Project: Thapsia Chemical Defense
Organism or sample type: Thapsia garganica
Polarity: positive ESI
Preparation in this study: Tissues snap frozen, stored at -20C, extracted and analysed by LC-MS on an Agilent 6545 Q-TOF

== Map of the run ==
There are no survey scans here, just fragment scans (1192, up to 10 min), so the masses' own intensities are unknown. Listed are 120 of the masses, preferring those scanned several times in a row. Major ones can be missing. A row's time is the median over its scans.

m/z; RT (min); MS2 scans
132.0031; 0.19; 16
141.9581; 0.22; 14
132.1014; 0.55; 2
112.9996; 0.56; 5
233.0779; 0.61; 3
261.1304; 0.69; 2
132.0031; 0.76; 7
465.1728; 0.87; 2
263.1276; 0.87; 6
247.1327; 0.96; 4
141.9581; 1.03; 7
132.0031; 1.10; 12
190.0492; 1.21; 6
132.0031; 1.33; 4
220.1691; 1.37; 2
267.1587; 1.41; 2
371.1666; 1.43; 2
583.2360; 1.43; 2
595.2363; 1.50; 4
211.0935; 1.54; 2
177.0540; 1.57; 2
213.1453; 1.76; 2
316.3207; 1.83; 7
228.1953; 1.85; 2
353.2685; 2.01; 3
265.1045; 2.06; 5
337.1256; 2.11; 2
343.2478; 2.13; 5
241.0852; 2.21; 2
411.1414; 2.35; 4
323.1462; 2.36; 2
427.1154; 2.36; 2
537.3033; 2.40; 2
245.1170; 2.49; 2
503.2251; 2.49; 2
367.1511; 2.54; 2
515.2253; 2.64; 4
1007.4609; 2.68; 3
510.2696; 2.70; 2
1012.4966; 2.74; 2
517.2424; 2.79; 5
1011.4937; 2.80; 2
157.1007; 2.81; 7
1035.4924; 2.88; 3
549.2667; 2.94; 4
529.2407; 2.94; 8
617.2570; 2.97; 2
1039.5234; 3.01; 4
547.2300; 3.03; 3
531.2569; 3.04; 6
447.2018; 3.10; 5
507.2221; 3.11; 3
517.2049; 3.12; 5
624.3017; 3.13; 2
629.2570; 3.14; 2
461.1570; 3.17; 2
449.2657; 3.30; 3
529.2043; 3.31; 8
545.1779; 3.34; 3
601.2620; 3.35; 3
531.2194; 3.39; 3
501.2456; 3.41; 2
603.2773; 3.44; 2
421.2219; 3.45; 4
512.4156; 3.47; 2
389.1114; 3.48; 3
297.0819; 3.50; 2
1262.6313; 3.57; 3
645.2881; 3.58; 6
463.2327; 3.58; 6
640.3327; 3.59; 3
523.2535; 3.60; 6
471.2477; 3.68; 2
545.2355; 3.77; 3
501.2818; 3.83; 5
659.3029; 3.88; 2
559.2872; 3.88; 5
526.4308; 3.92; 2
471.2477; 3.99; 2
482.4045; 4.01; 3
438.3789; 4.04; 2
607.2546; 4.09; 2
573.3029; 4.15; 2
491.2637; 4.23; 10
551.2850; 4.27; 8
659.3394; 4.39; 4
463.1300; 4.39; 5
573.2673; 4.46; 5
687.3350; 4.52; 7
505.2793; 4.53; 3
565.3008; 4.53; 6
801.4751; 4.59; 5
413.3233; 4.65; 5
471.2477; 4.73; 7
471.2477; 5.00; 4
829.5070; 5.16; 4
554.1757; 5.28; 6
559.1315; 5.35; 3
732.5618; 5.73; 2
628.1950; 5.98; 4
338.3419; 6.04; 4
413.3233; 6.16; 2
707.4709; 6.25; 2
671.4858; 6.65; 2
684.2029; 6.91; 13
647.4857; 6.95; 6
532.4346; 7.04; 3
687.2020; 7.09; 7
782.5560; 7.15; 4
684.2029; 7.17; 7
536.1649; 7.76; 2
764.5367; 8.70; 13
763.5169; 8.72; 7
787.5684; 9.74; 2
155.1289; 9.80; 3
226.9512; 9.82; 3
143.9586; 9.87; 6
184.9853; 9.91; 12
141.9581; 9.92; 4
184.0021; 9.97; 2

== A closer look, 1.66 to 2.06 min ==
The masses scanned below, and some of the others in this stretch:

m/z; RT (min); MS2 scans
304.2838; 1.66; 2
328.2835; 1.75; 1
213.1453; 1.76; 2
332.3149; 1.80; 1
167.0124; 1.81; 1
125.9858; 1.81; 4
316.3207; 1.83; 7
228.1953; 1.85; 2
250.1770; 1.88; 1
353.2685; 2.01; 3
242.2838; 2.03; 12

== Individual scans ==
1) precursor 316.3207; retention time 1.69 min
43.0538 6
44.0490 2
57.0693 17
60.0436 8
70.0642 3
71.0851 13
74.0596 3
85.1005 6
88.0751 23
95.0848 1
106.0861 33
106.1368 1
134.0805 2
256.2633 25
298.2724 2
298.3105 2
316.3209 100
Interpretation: C19H42NO2+; most likely C19H41NO2 as [M+H]+. No structure assigned. Estimated probability 0.86.
Assigned peaks: 316.3209: C19H42NO2+ precursor | 298.3105: C19H40NO+ (H2O lost) | 256.2633: C16H34NO+ (C3H8O lost) | 106.0861: C4H12NO2+ | 88.0751: C4H10NO+ | 85.1005: C6H13+ | 74.0596: C3H8NO+ | 71.0851: C5H11+ | 70.0642: C4H8N+ | 60.0436: C2H6NO+ | 57.0693: C4H9+ | 44.0490: C2H6N+ | 43.0538: C3H7+

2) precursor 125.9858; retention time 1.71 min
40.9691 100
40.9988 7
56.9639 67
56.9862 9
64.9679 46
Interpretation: Likely inorganic or metal-containing ion. This scan alone may not settle the call. Estimated probability 0.71.

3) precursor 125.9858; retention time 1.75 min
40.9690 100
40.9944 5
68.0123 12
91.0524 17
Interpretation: Likely inorganic or metal-containing ion. This scan alone may not settle the call. Estimated probability 0.68.

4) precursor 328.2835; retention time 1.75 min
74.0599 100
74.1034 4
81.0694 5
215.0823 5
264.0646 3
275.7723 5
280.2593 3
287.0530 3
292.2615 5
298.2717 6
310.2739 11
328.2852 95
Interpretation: The ion is C19H38NO3+. Estimated probability 1.00.
Assigned peaks: 328.2852: C19H38NO3+ precursor | 310.2739: C19H36NO2+ (H2O lost) | 298.2717: C18H36NO2+ (CH2O lost) | 292.2615: C19H34NO+ (2 H2O lost) | 81.0694: C6H9+ | 74.0599: C3H8NO+

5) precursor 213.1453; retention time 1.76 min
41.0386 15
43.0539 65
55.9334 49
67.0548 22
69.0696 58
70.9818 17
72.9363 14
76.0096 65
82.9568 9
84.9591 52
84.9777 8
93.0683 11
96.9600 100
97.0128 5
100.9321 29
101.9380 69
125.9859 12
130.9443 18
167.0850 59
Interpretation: Fragments with one fitting formula: 43.0539 C3H7+.

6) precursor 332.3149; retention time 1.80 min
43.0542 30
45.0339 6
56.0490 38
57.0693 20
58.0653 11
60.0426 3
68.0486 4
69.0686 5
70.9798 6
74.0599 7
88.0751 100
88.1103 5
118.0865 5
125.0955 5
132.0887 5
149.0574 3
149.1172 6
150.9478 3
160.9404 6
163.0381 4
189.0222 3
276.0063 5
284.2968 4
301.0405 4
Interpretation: C19H42NO3+; most likely C19H41NO3 as [M+H]+. No structure assigned. Estimated probability 0.83.
Possible structures for C19H41NO3 [M+H]+ (probability): 16% CCCCCCCCCCCCCCC[N+]([O-])(CCO)CCO (in silico) | 84% none of these
Assigned peaks: 149.1172: C7H17O3+ | 125.0955: C8H13O+ | 118.0865: C5H12NO2+ | 88.0751: C4H10NO+ | 74.0599: C3H8NO+ | 69.0686: C5H9+ | 68.0486: C4H6N+ | 58.0653: C3H8N+ | 57.0693: C4H9+ | 56.0490: C3H6N+ | 45.0339: C2H5O+ | 43.0542: C3H7+

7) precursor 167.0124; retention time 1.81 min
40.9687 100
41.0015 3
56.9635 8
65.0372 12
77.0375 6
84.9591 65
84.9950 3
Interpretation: Likely inorganic or metal-containing ion. Estimated probability 0.80.

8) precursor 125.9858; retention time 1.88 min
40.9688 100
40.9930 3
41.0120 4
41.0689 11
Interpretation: Likely inorganic or metal-containing ion. This scan alone may not settle the call. Estimated probability 0.61.

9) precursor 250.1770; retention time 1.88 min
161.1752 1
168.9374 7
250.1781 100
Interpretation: The ion is C13H25NNaO2+. Another ion of the same compound would help confirm this.

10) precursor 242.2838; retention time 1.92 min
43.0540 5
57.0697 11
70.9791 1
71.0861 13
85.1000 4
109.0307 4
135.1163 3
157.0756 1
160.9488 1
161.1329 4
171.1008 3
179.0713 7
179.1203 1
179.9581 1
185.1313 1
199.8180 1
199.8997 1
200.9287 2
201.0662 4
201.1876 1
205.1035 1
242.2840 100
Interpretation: The ion is C16H36N+.

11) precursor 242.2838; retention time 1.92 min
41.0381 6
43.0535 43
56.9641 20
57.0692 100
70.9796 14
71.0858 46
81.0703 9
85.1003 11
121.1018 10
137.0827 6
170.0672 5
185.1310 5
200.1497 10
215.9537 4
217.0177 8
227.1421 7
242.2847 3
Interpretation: The ion is C16H36N+. Estimated probability 1.00.
Assigned peaks: 242.2847: C16H36N+ precursor | 85.1003: C6H13+ | 71.0858: C5H11+ | 57.0692: C4H9+ | 43.0535: C3H7+ | 41.0381: C3H5+

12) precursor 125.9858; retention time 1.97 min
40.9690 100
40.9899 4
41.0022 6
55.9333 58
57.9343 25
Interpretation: Likely inorganic or metal-containing ion. Estimated probability 0.80.

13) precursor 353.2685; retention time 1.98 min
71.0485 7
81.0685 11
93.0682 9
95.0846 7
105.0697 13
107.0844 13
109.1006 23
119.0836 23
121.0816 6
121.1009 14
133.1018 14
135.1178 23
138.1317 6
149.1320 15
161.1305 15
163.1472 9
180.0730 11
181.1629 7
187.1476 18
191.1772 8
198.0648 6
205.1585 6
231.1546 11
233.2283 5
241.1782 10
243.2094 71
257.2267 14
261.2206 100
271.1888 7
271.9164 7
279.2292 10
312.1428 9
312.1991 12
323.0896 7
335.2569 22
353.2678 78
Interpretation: C21H37O4+; most likely C21H36O4 as [M+H]+. No structure assigned. Estimated probability 0.94.
Assigned peaks: 353.2678: C21H37O4+ precursor | 335.2569: C21H35O3+ (H2O lost) | 279.2292: C18H31O2+ (C3H6O2 lost) | 271.1888: C15H27O4+ (C6H10 lost) | 261.2206: C18H29O+ (C3H8O3 lost) | 257.2267: C19H29+ | 243.2094: C18H27+ | 241.1782: C14H25O3+ | 205.1585: C14H21O+ | 187.1476: C14H19+ | 163.1472: C12H19+ | 149.1320: C11H17+ | 133.1018: C10H13+ | 121.1009: C9H13+ | 109.1006: C8H13+ | 107.0844: C8H11+ | 105.0697: C8H9+ | 95.0846: C7H11+ | 81.0685: C6H9+ | 71.0485: C4H7O+

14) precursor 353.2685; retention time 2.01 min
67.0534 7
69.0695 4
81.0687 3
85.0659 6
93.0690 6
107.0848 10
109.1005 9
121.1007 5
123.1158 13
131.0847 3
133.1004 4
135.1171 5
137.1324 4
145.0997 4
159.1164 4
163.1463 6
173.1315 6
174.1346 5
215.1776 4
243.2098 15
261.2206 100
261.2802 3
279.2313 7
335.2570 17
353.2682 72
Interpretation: Tentatively the lipid MG 18:3 (C21H36O4, [M+H]+). Estimated probability 0.54.
Assigned peaks: 353.2682: C21H37O4+ precursor | 335.2570: C21H35O3+ (H2O lost) | 279.2313: C18H31O2+ (C3H6O2 lost) | 261.2206: C18H29O+ (C3H8O3 lost) | 243.2098: C18H27+ | 173.1315: C13H17+ | 159.1164: C12H15+ | 145.0997: C11H13+ | 135.1171: C10H15+ | 133.1004: C10H13+ | 123.1158: C9H15+ | 121.1007: C9H13+ | 109.1005: C8H13+ | 107.0848: C8H11+ | 93.0690: C7H9+ | 67.0534: C5H7+

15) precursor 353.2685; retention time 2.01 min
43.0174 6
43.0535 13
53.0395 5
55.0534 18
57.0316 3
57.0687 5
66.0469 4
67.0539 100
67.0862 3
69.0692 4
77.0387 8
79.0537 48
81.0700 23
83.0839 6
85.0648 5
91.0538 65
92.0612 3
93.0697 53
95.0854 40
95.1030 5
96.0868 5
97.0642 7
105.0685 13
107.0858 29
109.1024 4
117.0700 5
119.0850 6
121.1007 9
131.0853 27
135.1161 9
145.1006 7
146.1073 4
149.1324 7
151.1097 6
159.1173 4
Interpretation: Likely the lipid MG 18:3 (C21H36O4, [M+H]+). Estimated probability 0.77.
Assigned peaks: 159.1173: C12H15+ | 149.1324: C11H17+ | 145.1006: C11H13+ | 135.1161: C10H15+ | 131.0853: C10H11+ | 121.1007: C9H13+ | 119.0850: C9H11+ | 117.0700: C9H9+ | 107.0858: C8H11+ | 105.0685: C8H9+ | 97.0642: C6H9O+ | 95.0854: C7H11+ | 93.0697: C7H9+ | 91.0538: C7H7+ | 85.0648: C5H9O+ | 81.0700: C6H9+ | 79.0537: C6H7+ | 77.0387: C6H5+ | 67.0539: C5H7+ | 57.0687: C4H9+ | 55.0534: C4H7+ | 53.0395: C4H5+ | 43.0535: C3H7+ | 43.0174: C2H3O+

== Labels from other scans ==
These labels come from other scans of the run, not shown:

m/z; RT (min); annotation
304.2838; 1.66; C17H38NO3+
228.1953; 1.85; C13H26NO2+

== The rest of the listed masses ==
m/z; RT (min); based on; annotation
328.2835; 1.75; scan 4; C19H38NO3+
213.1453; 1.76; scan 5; unknown
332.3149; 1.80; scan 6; probably C19H41NO3 [M+H]+
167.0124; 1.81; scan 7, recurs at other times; probably an inorganic or metal-containing ion (perhaps background, or a peak's tail)
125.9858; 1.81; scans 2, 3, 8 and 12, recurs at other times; probably an inorganic or metal-containing ion (perhaps background, or a peak's tail)
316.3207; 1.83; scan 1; probably C19H41NO2 [M+H]+
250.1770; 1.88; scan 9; probably C13H25NNaO2+
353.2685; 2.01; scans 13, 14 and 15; likely MG 18:3, C21H36O4 [M+H]+
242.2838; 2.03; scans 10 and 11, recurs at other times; probably C16H36N+ (perhaps background, or a peak's tail)